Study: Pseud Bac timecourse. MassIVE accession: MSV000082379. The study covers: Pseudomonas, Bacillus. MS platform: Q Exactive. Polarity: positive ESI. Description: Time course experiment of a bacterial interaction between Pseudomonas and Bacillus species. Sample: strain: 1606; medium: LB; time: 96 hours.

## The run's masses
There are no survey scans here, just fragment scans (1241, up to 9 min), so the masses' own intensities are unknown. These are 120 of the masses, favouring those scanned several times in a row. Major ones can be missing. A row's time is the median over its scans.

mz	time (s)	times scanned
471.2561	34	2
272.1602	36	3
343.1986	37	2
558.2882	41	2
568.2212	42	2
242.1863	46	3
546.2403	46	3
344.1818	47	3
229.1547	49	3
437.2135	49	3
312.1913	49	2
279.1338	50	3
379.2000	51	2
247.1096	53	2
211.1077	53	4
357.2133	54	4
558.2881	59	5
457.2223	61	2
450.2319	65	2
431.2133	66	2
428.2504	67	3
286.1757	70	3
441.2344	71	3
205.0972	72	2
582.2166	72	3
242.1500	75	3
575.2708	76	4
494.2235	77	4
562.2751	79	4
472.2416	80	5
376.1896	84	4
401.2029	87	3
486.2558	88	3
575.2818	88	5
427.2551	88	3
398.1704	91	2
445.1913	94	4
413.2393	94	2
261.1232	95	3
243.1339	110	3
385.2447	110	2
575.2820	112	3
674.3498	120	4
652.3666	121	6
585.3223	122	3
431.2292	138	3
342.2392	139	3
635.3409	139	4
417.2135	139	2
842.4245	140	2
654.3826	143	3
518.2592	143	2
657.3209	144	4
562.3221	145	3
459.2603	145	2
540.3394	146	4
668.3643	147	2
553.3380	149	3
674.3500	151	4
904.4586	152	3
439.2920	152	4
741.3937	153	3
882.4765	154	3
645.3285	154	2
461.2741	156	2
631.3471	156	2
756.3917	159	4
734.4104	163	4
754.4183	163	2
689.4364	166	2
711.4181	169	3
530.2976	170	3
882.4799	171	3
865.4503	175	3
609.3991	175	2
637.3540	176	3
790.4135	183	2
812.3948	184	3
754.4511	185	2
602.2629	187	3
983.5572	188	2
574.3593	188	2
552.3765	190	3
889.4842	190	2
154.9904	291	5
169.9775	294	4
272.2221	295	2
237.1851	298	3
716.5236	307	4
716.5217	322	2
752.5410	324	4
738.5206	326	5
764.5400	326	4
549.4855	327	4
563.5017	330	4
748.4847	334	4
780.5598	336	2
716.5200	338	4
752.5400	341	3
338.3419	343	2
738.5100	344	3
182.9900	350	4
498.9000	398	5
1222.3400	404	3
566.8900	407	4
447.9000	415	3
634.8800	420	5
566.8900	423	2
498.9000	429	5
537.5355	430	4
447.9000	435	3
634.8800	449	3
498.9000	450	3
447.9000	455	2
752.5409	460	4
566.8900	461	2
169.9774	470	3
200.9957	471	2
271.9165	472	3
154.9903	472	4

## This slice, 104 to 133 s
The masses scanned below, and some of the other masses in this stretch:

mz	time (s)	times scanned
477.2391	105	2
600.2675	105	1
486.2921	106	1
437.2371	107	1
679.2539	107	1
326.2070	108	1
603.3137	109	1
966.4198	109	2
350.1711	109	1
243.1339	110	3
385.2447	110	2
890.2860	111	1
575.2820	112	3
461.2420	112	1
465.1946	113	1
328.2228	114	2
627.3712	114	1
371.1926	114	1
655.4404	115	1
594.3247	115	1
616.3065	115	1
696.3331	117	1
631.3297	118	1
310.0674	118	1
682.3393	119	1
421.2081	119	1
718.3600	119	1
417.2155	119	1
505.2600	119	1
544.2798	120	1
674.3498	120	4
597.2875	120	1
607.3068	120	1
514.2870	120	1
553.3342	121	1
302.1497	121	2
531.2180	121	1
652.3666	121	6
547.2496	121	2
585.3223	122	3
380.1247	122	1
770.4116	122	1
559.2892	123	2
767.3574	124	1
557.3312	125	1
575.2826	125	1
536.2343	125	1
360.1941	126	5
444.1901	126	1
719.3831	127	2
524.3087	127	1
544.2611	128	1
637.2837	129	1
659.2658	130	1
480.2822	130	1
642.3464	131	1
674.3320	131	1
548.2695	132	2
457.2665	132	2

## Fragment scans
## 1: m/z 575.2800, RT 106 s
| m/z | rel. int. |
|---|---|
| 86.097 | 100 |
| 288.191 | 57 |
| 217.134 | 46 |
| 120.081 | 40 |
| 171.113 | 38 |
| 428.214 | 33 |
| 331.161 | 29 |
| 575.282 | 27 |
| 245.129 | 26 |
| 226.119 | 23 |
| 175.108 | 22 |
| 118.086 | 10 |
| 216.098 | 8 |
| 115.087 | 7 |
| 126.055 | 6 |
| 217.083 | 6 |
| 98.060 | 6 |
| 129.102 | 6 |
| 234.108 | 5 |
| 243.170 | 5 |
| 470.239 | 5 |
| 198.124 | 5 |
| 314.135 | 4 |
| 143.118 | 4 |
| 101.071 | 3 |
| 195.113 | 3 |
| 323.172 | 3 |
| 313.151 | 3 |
Likely NC(=O)CCC(NC(=O)C1CCCN1C(=O)C1CCCN1C(=O)C(N)Cc1ccccc1)C(=O)NC(CO)C(=O)O or a close isomer (C27H38N6O8, [M+H]+). Likely class: Polypeptides.
Annotated peaks:
575.282 precursor
470.239 C24H32N5O5+
428.214 C18H30N5O7+
331.161 C13H23N4O6+
314.135 C13H20N3O6+
288.191 C13H26N3O4+
245.129 C14H17N2O2+
243.170 C12H23N2O3+
234.108 C8H16N3O5+
226.119 C10H16N3O3+
217.134 C13H17N2O+
216.098 C8H14N3O4+
198.124 C9H16N3O2+
175.108 C7H15N2O3+
171.113 C8H15N2O2+
129.102 C6H13N2O+
126.055 C6H8NO2+
120.081 C8H10N+
118.086 C5H12NO2+
115.087 C5H11N2O+
98.060 C5H8NO+
86.097 C5H12N+

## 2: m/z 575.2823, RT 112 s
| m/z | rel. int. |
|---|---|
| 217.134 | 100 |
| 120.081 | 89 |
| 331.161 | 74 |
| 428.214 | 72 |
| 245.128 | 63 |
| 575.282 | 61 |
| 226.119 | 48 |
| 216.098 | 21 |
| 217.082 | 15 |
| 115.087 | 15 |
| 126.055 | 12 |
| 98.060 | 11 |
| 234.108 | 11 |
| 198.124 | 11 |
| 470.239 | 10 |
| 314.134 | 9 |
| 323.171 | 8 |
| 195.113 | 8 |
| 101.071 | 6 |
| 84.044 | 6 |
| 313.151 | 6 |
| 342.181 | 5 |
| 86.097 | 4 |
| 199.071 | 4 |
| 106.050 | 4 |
Likely NC(=O)CCC(NC(=O)C1CCCN1C(=O)C1CCCN1C(=O)C(N)Cc1ccccc1)C(=O)NC(CO)C(=O)O or a close isomer (C27H38N6O8, [M+H]+).
Annotated peaks:
575.282 precursor
470.239 C24H32N5O5+
428.214 C18H30N5O7+
342.181 C19H24N3O3+
331.161 C13H23N4O6+
314.134 C13H20N3O6+
313.151 C13H21N4O5+
245.128 C14H17N2O2+
234.108 C8H16N3O5+
226.119 C10H16N3O3+
217.134 C13H17N2O+
216.098 C8H14N3O4+
199.071 C8H11N2O4+
198.124 C9H16N3O2+
195.113 C10H15N2O2+
126.055 C6H8NO2+
120.081 C8H10N+
115.087 C5H11N2O+
101.071 C4H9N2O+
98.060 C5H8NO+
86.097 C5H12N+
84.044 C4H6NO+

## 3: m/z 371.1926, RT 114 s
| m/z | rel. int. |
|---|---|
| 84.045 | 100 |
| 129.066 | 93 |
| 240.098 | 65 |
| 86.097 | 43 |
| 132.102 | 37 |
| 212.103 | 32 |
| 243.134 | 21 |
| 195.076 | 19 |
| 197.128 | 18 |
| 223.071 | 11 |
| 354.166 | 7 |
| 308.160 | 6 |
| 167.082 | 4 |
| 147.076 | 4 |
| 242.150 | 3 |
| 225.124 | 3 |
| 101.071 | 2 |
Likely formula C16H26N4O6 ([M+H]+, ion C16H27N4O6+).
Annotated peaks:
354.166 C16H24N3O6+ loss of NH3
308.160 C15H22N3O4+ loss of CH5NO2
243.134 C11H19N2O4+
240.098 C10H14N3O4+
223.071 C10H11N2O4+
212.103 C9H14N3O3+
197.128 C10H17N2O2+
195.076 C9H11N2O3+
167.082 C8H11N2O2+
132.102 C6H14NO2+
129.066 C5H9N2O2+
86.097 C5H12N+
84.045 C4H6NO+
Candidates for C16H26N4O6 [M+H]+, with the chance of each:
9% CC(C)CC(NC(=O)C(CCC(N)=O)NC(=O)C1CCC(=O)N1)C(=O)O (in silico)
3% CCC(C)C(NC(=O)C(CCC(N)=O)NC(=O)C1CCC(=O)N1)C(=O)O (in silico)
88% other

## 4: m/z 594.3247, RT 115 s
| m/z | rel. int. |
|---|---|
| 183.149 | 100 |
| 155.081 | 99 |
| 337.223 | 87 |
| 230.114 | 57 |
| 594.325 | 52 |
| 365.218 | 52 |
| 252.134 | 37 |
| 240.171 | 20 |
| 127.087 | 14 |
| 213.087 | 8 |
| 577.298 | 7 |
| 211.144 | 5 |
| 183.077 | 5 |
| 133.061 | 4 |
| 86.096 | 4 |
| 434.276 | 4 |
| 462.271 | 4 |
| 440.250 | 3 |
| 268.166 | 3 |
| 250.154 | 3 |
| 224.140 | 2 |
Tentatively CCC(C)C(NC(=O)C1CCCN1C(=O)CNC(=O)C1CCCN1)C(=O)N1CCCC1C(=O)NC(CC(N)=O)C(=O)O or a related isomer (C27H43N7O8, [M+H]+).
Annotated peaks:
594.325 precursor
577.298 C27H41N6O8+ loss of NH3
252.134 C12H18N3O3+
240.171 C12H22N3O2+
230.114 C9H16N3O4+
213.087 C9H13N2O4+
211.144 C11H19N2O2+
183.149 C10H19N2O+
183.077 C8H11N2O3+
155.081 C7H11N2O2+
133.061 C4H9N2O3+
127.087 C6H11N2O+

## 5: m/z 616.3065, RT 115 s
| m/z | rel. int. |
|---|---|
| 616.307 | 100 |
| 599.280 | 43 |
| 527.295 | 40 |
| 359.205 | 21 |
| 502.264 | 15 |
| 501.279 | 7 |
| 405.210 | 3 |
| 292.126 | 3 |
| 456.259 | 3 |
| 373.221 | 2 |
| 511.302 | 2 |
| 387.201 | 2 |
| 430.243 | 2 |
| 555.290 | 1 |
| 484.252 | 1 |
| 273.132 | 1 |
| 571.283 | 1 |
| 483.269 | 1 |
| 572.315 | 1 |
Appears at about the same time as scan 4, and the two masses fit one molecule, C27H43N7O8, as [M+H]+ there and [M+Na]+ here. The ion is then C27H43N7NaO8+.
Annotated peaks:
616.307 precursor
599.280 C27H40N6NaO8+ loss of NH3
527.295 C25H40N6NaO5+ loss of C2H3NO3
501.279 C23H38N6NaO5+

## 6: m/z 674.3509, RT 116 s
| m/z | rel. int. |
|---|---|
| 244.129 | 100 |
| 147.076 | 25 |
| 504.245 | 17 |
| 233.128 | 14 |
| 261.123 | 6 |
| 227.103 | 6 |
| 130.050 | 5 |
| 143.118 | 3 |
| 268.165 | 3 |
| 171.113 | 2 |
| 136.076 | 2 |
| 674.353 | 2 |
Likely formula C30H49N7O9 ([M+Na]+, ion C30H49N7NaO9+). This ion alone may not settle the call.
Annotated peaks:
674.353 precursor
261.123 C14H17N2O3+
233.128 C13H17N2O2+
147.076 C5H11N2O3+
130.050 C5H8NO3+

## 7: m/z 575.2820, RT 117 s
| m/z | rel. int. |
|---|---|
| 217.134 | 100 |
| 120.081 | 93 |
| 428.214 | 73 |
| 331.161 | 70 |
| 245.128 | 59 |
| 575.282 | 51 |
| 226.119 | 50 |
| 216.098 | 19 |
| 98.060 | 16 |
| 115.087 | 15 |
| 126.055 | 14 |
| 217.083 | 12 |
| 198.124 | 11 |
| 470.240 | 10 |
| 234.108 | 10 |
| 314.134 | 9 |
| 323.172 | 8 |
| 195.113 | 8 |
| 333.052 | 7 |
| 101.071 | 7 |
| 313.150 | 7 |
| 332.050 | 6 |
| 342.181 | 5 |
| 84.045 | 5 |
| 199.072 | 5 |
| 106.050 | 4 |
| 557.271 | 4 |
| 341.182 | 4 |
Likely NC(=O)CCC(NC(=O)C1CCCN1C(=O)C1CCCN1C(=O)C(N)Cc1ccccc1)C(=O)NC(CO)C(=O)O or a close isomer (C27H38N6O8, [M+H]+).
Annotated peaks:
575.282 precursor
470.240 C24H32N5O5+
428.214 C18H30N5O7+
342.181 C19H24N3O3+
331.161 C13H23N4O6+
323.172 C15H23N4O4+
314.134 C13H20N3O6+
313.150 C13H21N4O5+
245.128 C14H17N2O2+
234.108 C8H16N3O5+
226.119 C10H16N3O3+
217.134 C13H17N2O+
216.098 C8H14N3O4+
199.072 C8H11N2O4+
198.124 C9H16N3O2+
195.113 C10H15N2O2+
126.055 C6H8NO2+
120.081 C8H10N+
115.087 C5H11N2O+
106.050 C3H8NO3+
101.071 C4H9N2O+
98.060 C5H8NO+
84.045 C4H6NO+

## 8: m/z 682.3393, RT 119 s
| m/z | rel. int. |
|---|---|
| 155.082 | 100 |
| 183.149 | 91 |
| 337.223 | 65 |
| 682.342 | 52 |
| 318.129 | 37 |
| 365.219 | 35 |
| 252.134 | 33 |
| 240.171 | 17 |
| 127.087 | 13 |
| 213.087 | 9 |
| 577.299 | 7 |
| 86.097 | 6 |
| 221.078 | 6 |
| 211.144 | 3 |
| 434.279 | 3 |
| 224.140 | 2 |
Likely formula C30H47N7O11 ([M+H]+, ion C30H48N7O11+).
Annotated peaks:
682.342 precursor
577.299 C27H41N6O8+
365.219 C18H29N4O4+
252.134 C12H18N3O3+
240.171 C12H22N3O2+
221.078 C8H9N6O2+
213.087 C9H13N2O4+
183.149 C10H19N2O+
155.082 C7H11N2O2+
127.087 C6H11N2O+
86.097 C5H12N+

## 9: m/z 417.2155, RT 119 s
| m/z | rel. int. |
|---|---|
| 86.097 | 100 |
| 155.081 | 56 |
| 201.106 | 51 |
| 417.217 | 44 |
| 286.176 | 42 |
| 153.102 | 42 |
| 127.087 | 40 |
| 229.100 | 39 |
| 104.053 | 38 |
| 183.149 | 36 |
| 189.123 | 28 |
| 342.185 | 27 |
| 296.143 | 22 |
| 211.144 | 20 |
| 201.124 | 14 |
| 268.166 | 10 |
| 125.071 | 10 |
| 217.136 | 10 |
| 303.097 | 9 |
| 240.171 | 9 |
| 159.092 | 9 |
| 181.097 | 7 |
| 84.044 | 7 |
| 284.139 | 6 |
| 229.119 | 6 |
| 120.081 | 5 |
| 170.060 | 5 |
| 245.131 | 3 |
Likely formula C18H32N4O5S ([M+H]+, ion C18H33N4O5S+). Likely class: Polypeptides.
Annotated peaks:
417.217 precursor
342.185 C16H28N3O3S+ loss of C2H5NO2
296.143 C14H22N3O2S+
286.176 C13H24N3O4+
284.139 C16H18N3O2+
268.166 C13H22N3O3+
240.171 C12H22N3O2+
229.119 C10H17N2O4+
211.144 C11H19N2O2+
201.124 C9H17N2O3+
201.106 C9H17N2OS+
189.123 C8H17N2O3+
183.149 C10H19N2O+
181.097 C9H13N2O2+
159.092 C10H11N2+
155.081 C7H11N2O2+
153.102 C8H13N2O+
127.087 C6H11N2O+
125.071 C6H9N2O+
120.081 C8H10N+
104.053 C4H10NS+
86.097 C5H12N+
84.044 C4H6NO+
Candidates for C18H32N4O5S [M+H]+, with the chance of each:
12% CSCCC(N)C(=O)N1CCCC1C(=O)NC(CC(C)C)C(=O)NCC(=O)O (in silico)
4% CCC(C)C(NC(=O)C1CCCN1C(=O)C(N)CCSC)C(=O)NCC(=O)O (in silico)
84% other

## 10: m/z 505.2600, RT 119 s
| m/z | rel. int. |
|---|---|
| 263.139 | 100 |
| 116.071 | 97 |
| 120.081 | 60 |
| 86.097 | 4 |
Candidate ion formulas, none certain: C19H41N2O13+ 0.34. By mass alone: 120.081 C8H10N+, 116.071 C5H10NO2+. Commonly read as 120.081 (phenylalanine immonium), though other structures fit.

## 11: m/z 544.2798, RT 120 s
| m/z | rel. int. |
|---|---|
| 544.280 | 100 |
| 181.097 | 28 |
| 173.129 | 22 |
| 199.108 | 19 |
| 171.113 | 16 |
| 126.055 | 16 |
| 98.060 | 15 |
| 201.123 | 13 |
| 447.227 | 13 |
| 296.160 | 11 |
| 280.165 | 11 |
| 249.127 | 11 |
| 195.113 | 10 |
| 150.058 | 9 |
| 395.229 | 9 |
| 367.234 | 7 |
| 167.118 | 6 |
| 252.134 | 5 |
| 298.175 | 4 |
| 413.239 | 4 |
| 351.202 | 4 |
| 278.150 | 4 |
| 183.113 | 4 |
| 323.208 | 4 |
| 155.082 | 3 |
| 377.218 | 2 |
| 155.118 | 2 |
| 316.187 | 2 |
Likely formula C24H41N5O7S ([M+H]+, ion C24H42N5O7S+). Likely class: Polypeptides.
Annotated peaks:
544.280 precursor
447.227 C19H35N4O6S+ loss of C5H7NO
395.229 C19H31N4O5+
377.218 C19H29N4O4+
367.234 C18H31N4O4+
351.202 C17H27N4O4+
323.208 C16H27N4O3+
316.187 C14H26N3O5+
296.160 C14H22N3O4+
280.165 C14H22N3O3+
278.150 C14H20N3O3+
252.134 C12H18N3O3+
201.123 C9H17N2O3+
199.108 C9H15N2O3+
195.113 C10H15N2O2+
183.113 C9H15N2O2+
181.097 C9H13N2O2+
173.129 C8H17N2O2+
171.113 C8H15N2O2+
167.118 C9H15N2O+
155.118 C8H15N2O+
155.082 C7H11N2O2+
150.058 C5H12NO2S+
126.055 C6H8NO2+
98.060 C5H8NO+
Candidates for C24H41N5O7S [M+H]+, with the chance of each:
22% CSCCC(NC(=O)C(NC(=O)C(NC(=O)C1CCCN1C(=O)C1CCCN1)C(C)O)C(C)C)C(=O)O (in silico)
78% other

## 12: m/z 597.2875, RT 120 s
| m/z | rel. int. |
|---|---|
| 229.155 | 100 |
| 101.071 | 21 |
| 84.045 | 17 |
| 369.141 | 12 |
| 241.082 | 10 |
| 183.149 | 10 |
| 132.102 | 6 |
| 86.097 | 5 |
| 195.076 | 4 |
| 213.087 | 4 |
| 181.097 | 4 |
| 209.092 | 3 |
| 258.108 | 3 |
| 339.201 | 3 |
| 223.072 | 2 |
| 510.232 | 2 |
Likely formula C26H40N6O10 ([M+H]+, ion C26H41N6O10+).
Annotated peaks:
369.141 C15H21N4O7+
241.082 C10H13N2O5+
229.155 C11H21N2O3+
213.087 C9H13N2O4+
195.076 C9H11N2O3+
183.149 C10H19N2O+
132.102 C6H14NO2+
101.071 C4H9N2O+
86.097 C5H12N+
84.045 C4H6NO+
Candidates for C26H40N6O10 [M+H]+, with the chance of each:
11% CCC(C)C(NC(=O)C1CCCN1C(=O)C(CCC(N)=O)NC(=O)C(CCC(=O)O)NC(=O)C1CCC(=O)N1)C(=O)O (in silico)
3% CC(C)CC(NC(=O)C1CCCN1C(=O)C(CCC(N)=O)NC(=O)C(CCC(=O)O)NC(=O)C1CCC(=O)N1)C(=O)O (in silico)
86% other

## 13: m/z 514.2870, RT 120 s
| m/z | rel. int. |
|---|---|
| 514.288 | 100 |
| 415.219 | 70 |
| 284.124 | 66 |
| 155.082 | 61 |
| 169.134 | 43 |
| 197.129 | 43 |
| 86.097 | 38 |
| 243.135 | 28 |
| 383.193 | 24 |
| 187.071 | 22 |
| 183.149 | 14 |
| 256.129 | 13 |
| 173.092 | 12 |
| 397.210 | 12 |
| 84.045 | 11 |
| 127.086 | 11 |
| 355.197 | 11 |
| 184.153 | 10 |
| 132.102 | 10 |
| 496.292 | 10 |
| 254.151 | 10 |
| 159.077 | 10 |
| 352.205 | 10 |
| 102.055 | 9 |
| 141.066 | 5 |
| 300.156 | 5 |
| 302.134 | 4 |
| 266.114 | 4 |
Likely formula C23H39N5O8 ([M+H]+, ion C23H40N5O8+).
Annotated peaks:
514.288 precursor
415.219 C18H31N4O7+ loss of C5H9NO
383.193 C17H27N4O6+
355.197 C16H27N4O5+
302.134 C12H20N3O6+
300.156 C13H22N3O5+
284.124 C12H18N3O5+
266.114 C12H16N3O4+
256.129 C11H18N3O4+
254.151 C12H20N3O3+
243.135 C11H19N2O4+
197.129 C10H17N2O2+
187.071 C7H11N2O4+
183.149 C10H19N2O+
173.092 C7H13N2O3+
169.134 C9H17N2O+
159.077 C6H11N2O3+
155.082 C7H11N2O2+
141.066 C6H9N2O2+
132.102 C6H14NO2+
127.086 C6H11N2O+
102.055 C4H8NO2+
86.097 C5H12N+
84.045 C4H6NO+

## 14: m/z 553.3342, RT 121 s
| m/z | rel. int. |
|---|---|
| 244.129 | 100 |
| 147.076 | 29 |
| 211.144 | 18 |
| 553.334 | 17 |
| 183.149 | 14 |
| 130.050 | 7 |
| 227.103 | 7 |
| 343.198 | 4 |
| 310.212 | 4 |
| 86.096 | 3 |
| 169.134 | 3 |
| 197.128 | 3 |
Tentatively CC(C)CC(N)C(=O)N1CCCC1C(=O)NC(C(=O)N1CCCC1C(=O)NC(CCC(N)=O)C(=O)O)C(C)C or a related isomer (C26H44N6O7, [M+H]+).
Annotated peaks:
553.334 precursor
343.198 C15H27N4O5+
244.129 C10H18N3O4+
227.103 C10H15N2O4+
211.144 C11H19N2O2+
183.149 C10H19N2O+
147.076 C5H11N2O3+
130.050 C5H8NO3+

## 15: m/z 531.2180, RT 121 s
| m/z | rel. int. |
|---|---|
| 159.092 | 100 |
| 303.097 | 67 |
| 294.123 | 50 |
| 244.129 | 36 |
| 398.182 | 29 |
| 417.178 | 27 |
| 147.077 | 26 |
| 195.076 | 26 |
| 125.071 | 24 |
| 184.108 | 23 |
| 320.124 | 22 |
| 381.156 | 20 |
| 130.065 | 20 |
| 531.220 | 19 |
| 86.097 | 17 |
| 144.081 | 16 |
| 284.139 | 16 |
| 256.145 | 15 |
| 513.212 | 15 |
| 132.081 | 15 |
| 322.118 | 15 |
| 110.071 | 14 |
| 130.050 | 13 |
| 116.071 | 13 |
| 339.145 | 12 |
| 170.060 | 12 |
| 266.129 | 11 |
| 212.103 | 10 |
Likely formula C24H30N6O8 ([M+H]+, ion C24H31N6O8+).
Annotated peaks:
531.220 precursor
513.212 C24H29N6O7+ loss of H2O
417.178 C20H25N4O6+
322.118 C18H16N3O3+
320.124 C15H18N3O5+
303.097 C15H15N2O5+
294.123 C17H16N3O2+
284.139 C16H18N3O2+
266.129 C16H16N3O+
256.145 C15H18N3O+
244.129 C10H18N3O4+
212.103 C9H14N3O3+
195.076 C9H11N2O3+
184.108 C8H14N3O2+
170.060 C11H8NO+
159.092 C10H11N2+
147.077 C5H11N2O3+
144.081 C10H10N+
132.081 C9H10N+
130.065 C9H8N+
130.050 C5H8NO3+
125.071 C6H9N2O+
116.071 C5H10NO2+
110.071 C5H8N3+
86.097 C5H12N+
Candidates for C24H30N6O8 [M+H]+, with the chance of each:
22% NC(=O)CC(N)C(=O)N1CCCC1C(=O)NC(Cc1c[nH]c2ccccc12)C(=O)NC(CC(=O)O)C(=O)O (in silico)
78% other

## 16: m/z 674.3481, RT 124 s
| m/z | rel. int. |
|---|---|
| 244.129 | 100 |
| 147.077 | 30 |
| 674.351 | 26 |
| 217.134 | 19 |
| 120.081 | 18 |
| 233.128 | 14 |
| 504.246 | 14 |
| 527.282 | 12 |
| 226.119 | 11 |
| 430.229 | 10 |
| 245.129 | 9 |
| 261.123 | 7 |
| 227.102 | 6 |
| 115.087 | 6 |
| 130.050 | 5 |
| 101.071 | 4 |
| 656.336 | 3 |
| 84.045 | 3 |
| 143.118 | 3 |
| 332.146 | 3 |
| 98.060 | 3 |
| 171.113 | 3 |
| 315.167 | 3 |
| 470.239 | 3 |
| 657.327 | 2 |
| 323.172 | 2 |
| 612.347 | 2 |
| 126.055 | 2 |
Tentatively CC(N)C(=O)NC(C(=O)N1CCCC1C(=O)NC(Cc1ccc(O)cc1)C(=O)N1CCCC1C(=O)NC(CCC(N)=O)C(=O)O)C(C)C or a related isomer (C32H47N7O9, [M+H]+).
Annotated peaks:
674.351 precursor
527.282 C23H39N6O8+
504.246 C24H34N5O7+
430.229 C18H32N5O7+
261.123 C14H17N2O3+
245.129 C14H17N2O2+
244.129 C10H18N3O4+
233.128 C13H17N2O2+
227.102 C10H15N2O4+
226.119 C10H16N3O3+
217.134 C13H17N2O+
147.077 C5H11N2O3+
130.050 C5H8NO3+
120.081 C8H10N+
115.087 C5H11N2O+

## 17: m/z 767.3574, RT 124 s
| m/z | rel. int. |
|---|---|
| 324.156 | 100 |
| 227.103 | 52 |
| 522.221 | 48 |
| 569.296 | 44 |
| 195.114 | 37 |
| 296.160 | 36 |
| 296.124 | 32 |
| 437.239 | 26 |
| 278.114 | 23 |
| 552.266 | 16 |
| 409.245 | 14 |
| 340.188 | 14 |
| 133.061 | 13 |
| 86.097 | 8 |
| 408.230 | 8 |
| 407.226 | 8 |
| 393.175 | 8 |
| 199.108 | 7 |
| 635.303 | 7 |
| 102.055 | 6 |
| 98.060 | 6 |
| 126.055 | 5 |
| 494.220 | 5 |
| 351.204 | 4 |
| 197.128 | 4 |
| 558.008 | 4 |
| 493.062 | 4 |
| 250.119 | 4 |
Likely formula C33H50N8O13 ([M+H]+, ion C33H51N8O13+). Likely class: Polypeptides.
Annotated peaks:
635.303 C29H43N6O10+
494.220 C17H32N7O10+
393.175 C17H29O10+
296.160 C14H22N3O4+
296.124 C13H18N3O5+
227.103 C10H15N2O4+
199.108 C9H15N2O3+
195.114 C10H15N2O2+
133.061 C4H9N2O3+
126.055 C6H8NO2+
102.055 C4H8NO2+
98.060 C5H8NO+
86.097 C5H12N+

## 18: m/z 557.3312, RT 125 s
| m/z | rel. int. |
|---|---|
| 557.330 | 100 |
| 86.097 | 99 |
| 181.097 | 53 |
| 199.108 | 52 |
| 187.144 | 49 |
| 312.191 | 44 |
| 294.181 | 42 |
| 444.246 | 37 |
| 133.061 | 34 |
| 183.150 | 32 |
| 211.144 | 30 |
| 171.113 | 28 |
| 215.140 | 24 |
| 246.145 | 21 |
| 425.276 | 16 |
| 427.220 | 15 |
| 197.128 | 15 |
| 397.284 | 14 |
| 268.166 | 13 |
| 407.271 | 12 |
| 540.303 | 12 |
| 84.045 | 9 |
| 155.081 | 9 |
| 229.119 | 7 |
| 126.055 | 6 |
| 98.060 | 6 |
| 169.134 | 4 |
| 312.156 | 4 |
Likely formula C25H44N6O8 ([M+H]+, ion C25H45N6O8+). Likely class: Polypeptides.
Annotated peaks:
557.330 precursor
540.303 C25H42N5O8+ loss of NH3
444.246 C19H34N5O7+
425.276 C21H37N4O5+
312.191 C15H26N3O4+
294.181 C15H24N3O3+
268.166 C13H22N3O3+
246.145 C10H20N3O4+
229.119 C10H17N2O4+
215.140 C10H19N2O3+
211.144 C11H19N2O2+
199.108 C9H15N2O3+
197.128 C10H17N2O2+
187.144 C9H19N2O2+
183.150 C10H19N2O+
181.097 C9H13N2O2+
171.113 C8H15N2O2+
155.081 C7H11N2O2+
133.061 C4H9N2O3+
126.055 C6H8NO2+
98.060 C5H8NO+
86.097 C5H12N+
84.045 C4H6NO+

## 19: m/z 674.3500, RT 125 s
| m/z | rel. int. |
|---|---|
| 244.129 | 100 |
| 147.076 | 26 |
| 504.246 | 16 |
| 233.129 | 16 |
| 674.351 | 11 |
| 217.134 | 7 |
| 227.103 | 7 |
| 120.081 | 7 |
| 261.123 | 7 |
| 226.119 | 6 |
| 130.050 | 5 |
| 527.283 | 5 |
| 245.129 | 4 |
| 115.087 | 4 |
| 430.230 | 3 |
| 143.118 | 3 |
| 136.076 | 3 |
Tentatively CC(N)C(=O)NC(C(=O)N1CCCC1C(=O)NC(Cc1ccc(O)cc1)C(=O)N1CCCC1C(=O)NC(CCC(N)=O)C(=O)O)C(C)C or a related isomer (C32H47N7O9, [M+H]+).
Annotated peaks:
674.351 precursor
527.283 C23H39N6O8+
504.246 C24H34N5O7+
261.123 C14H17N2O3+
244.129 C10H18N3O4+
233.129 C13H17N2O2+
227.103 C10H15N2O4+
226.119 C10H16N3O3+
217.134 C13H17N2O+
147.076 C5H11N2O3+
130.050 C5H8NO3+
120.081 C8H10N+

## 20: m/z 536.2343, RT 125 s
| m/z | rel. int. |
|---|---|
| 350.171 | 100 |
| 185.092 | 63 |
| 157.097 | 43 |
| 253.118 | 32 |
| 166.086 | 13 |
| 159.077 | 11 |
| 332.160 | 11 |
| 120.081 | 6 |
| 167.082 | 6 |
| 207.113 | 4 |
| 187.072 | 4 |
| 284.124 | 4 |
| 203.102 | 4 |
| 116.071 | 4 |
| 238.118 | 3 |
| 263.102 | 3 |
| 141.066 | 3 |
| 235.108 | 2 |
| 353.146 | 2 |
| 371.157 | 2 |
Likely formula C24H33N5O9 ([M+H]+, ion C24H34N5O9+). Likely class: Polypeptides.
Annotated peaks:
350.171 C17H24N3O5+
332.160 C17H22N3O4+
284.124 C12H18N3O5+
253.118 C12H17N2O4+
207.113 C11H15N2O2+
187.072 C7H11N2O4+
185.092 C8H13N2O3+
167.082 C8H11N2O2+
166.086 C9H12NO2+
159.077 C6H11N2O3+
157.097 C7H13N2O2+
120.081 C8H10N+
Candidates for C24H33N5O9 [M+H]+, with the chance of each:
12% CC(NC(=O)C(N)CC(=O)O)C(=O)N1CCCC1C(=O)NC(CO)C(=O)NC(Cc1ccccc1)C(=O)O (in silico)
6% CC(N)C(=O)NC(CC(=O)O)C(=O)N1CCCC1C(=O)NC(CO)C(=O)NC(Cc1ccccc1)C(=O)O (in silico)
82% other

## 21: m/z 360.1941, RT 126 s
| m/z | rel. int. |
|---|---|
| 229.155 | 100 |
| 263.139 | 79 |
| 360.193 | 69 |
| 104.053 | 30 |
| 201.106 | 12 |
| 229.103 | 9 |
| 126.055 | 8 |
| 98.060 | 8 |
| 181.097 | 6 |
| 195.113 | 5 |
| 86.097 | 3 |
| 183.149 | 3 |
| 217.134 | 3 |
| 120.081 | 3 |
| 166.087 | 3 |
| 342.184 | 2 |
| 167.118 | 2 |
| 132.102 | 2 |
Candidate ion formulas, none certain: C16H30N3O4S+ 0.49. By mass alone: 126.055 C6H8NO2+, 98.060 C5H8NO+.

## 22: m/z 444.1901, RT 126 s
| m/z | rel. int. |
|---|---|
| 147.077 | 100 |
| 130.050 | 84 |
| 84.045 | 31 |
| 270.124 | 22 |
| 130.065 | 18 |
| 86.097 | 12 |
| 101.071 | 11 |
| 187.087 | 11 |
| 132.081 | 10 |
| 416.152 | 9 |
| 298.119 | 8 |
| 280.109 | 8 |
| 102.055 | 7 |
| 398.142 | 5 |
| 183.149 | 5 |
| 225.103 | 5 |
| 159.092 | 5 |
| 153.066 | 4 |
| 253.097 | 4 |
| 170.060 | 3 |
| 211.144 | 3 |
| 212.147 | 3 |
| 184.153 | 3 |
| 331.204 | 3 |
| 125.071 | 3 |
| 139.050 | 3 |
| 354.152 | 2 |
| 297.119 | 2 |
Likely formula C21H25N5O6 ([M+H]+, ion C21H26N5O6+). Likely class: Carboxylic acids and derivatives.
Annotated peaks:
298.119 C16H16N3O3+
280.109 C16H14N3O2+
270.124 C15H16N3O2+
225.103 C14H13N2O+
187.087 C11H11N2O+
183.149 C10H19N2O+
159.092 C10H11N2+
147.077 C5H11N2O3+
132.081 C9H10N+
130.065 C9H8N+
130.050 C5H8NO3+
102.055 C4H8NO2+
101.071 C4H9N2O+
86.097 C5H12N+
84.045 C4H6NO+
Candidates for C21H25N5O6 [M+H]+, with the chance of each:
19% NC(=O)CCC(NC(=O)C(Cc1c[nH]c2ccccc12)NC(=O)C1CCC(=O)N1)C(=O)O (in silico)
81% other

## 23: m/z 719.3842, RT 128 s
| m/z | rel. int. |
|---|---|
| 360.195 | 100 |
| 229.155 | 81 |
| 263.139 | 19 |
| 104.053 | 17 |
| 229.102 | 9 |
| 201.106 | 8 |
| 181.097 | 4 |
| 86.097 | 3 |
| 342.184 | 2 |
Likely formula C16H29N3O4S ([2M+H]+, ion C32H59N6O8S2+). This ion alone may not settle the call.
Annotated peaks:
263.139 C14H19N2O3+
229.155 C11H21N2O3+
229.102 C18H13+
201.106 C9H17N2OS+
181.097 C9H13N2O2+
104.053 C4H10NS+

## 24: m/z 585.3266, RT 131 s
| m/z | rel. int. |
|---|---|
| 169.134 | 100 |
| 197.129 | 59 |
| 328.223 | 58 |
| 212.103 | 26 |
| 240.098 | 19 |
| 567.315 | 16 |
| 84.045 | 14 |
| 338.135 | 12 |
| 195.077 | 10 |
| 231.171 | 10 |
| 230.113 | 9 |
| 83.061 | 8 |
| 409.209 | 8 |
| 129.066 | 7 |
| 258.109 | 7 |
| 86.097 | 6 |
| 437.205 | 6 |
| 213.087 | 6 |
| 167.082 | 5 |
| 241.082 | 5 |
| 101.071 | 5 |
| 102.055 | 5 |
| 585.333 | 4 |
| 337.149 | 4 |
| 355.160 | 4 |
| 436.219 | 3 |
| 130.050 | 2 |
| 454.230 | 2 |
Tentatively CC(C)CC(NC(=O)C(NC(=O)C1CCCN1C(=O)C(CCC(=O)O)NC(=O)C(N)CCC(N)=O)C(C)C)C(=O)O or a related isomer (C26H44N6O9, [M+H]+).
Annotated peaks:
567.315 C26H43N6O8+ loss of H2O
409.209 C19H29N4O6+
338.135 C15H20N3O6+
337.149 C14H25O9+
328.223 C16H30N3O4+
258.109 C10H16N3O5+
241.082 C10H13N2O5+
240.098 C10H14N3O4+
231.171 C11H23N2O3+
230.113 C9H16N3O4+
213.087 C9H13N2O4+
212.103 C9H14N3O3+
197.129 C10H17N2O2+
195.077 C9H11N2O3+
169.134 C9H17N2O+
167.082 C8H11N2O2+
129.066 C5H9N2O2+
102.055 C4H8NO2+
101.071 C4H9N2O+
86.097 C5H12N+
84.045 C4H6NO+
83.061 C4H7N2+
Candidates for C26H44N6O9 [M+H]+, with the chance of each:
34% CC(C)CC(NC(=O)C(NC(=O)C1CCCN1C(=O)C(CCC(=O)O)NC(=O)C(N)CCC(N)=O)C(C)C)C(=O)O
66% other

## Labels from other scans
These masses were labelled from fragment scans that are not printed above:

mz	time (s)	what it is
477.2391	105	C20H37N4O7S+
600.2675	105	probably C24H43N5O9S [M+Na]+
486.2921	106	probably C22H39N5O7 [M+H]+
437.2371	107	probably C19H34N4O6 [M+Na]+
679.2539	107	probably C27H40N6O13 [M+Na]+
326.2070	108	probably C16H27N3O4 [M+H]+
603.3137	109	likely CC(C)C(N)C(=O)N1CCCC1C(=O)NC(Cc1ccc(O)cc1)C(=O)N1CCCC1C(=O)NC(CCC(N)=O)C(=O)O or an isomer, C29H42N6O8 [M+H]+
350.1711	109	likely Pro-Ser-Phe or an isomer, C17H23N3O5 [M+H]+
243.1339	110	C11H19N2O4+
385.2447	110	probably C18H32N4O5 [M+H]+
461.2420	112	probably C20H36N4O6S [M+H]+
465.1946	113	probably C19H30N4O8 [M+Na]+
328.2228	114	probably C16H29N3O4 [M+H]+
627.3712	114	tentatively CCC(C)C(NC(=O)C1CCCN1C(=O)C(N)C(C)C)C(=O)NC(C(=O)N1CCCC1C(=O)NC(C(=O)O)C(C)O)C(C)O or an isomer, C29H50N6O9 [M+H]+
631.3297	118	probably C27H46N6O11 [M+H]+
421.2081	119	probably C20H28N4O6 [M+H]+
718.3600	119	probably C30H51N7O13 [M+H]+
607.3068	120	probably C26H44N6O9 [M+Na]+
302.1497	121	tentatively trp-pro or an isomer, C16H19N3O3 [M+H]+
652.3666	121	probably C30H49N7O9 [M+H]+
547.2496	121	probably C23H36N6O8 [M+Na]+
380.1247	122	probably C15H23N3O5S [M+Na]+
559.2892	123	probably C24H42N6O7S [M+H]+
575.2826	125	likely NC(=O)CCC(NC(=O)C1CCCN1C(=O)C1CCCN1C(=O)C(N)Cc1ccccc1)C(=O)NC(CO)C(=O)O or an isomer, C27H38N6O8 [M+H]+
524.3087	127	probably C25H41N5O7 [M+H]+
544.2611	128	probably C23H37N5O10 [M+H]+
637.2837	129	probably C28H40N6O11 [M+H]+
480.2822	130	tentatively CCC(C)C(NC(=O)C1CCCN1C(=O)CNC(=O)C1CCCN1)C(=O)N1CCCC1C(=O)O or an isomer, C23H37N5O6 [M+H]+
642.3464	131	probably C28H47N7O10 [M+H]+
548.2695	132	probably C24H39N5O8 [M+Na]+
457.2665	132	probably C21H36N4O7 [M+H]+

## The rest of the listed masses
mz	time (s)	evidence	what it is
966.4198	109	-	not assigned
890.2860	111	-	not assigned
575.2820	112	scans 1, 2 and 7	likely NC(=O)CCC(NC(=O)C1CCCN1C(=O)C1CCCN1C(=O)C(N)Cc1ccccc1)C(=O)NC(CO)C(=O)O or an isomer, C27H38N6O8 [M+H]+
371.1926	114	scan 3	probably C16H26N4O6 [M+H]+
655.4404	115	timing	probably [2M+H]+ of the molecule that gives 328.2228 (C16H29N3O4)
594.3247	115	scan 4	tentatively CCC(C)C(NC(=O)C1CCCN1C(=O)CNC(=O)C1CCCN1)C(=O)N1CCCC1C(=O)NC(CC(N)=O)C(=O)O or an isomer, C27H43N7O8 [M+H]+
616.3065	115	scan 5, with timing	probably [M+Na]+ of the molecule that gives 594.3247 (C27H43N7O8)
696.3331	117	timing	probably [M+Na]+ of the molecule that gives 674.3498 (C32H47N7O9)
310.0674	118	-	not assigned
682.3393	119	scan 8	probably C30H47N7O11 [M+H]+
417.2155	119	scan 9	probably C18H32N4O5S [M+H]+
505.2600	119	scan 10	not assigned
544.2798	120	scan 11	probably C24H41N5O7S [M+H]+
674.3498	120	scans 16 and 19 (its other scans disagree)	tentatively CC(N)C(=O)NC(C(=O)N1CCCC1C(=O)NC(Cc1ccc(O)cc1)C(=O)N1CCCC1C(=O)NC(CCC(N)=O)C(=O)O)C(C)C or an isomer, C32H47N7O9 [M+H]+
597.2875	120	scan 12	probably C26H40N6O10 [M+H]+
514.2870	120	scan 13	probably C23H39N5O8 [M+H]+
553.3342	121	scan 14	tentatively CC(C)CC(N)C(=O)N1CCCC1C(=O)NC(C(=O)N1CCCC1C(=O)NC(CCC(N)=O)C(=O)O)C(C)C or an isomer, C26H44N6O7 [M+H]+
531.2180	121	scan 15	probably C24H30N6O8 [M+H]+
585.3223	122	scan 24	tentatively CC(C)CC(NC(=O)C(NC(=O)C1CCCN1C(=O)C(CCC(=O)O)NC(=O)C(N)CCC(N)=O)C(C)C)C(=O)O or an isomer, C26H44N6O9 [M+H]+
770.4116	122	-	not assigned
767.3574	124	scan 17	probably C33H50N8O13 [M+H]+
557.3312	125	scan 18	probably C25H44N6O8 [M+H]+
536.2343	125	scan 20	probably C24H33N5O9 [M+H]+
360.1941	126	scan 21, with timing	probably [M+H]+ of the molecule that gives 719.3831 (C16H29N3O4S)
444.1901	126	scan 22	probably C21H25N5O6 [M+H]+
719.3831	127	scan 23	probably C16H29N3O4S [2M+H]+
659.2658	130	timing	probably [M+Na]+ of the molecule that gives 637.2837 (C28H40N6O11)
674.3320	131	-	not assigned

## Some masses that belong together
- At 114 s, 2 masses probably come from one molecule, C16H29N3O4: 328.2228 [M+H]+ and 655.4404 [2M+H]+.
- At 115 s, 2 masses probably come from one molecule, tentatively CCC(C)C(NC(=O)C1CCCN1C(=O)CNC(=O)C1CCCN1)C(=O)N1CCCC1C(=O)NC(CC(N)=O)C(=O)O or an isomer (C27H43N7O8): 594.3247 [M+H]+ and 616.3065 [M+Na]+.
- At 120 s, 2 masses probably come from one molecule, tentatively CC(N)C(=O)NC(C(=O)N1CCCC1C(=O)NC(Cc1ccc(O)cc1)C(=O)N1CCCC1C(=O)NC(CCC(N)=O)C(=O)O)C(C)C or an isomer (C32H47N7O9): 674.3498 [M+H]+ and 696.3331 [M+Na]+.
- At 127 s, 2 masses probably come from one molecule, C16H29N3O4S: 719.3831 [2M+H]+ and 360.1941 [M+H]+.
- At 129 s, 2 masses probably come from one molecule, C28H40N6O11: 637.2837 [M+H]+ and 659.2658 [M+Na]+.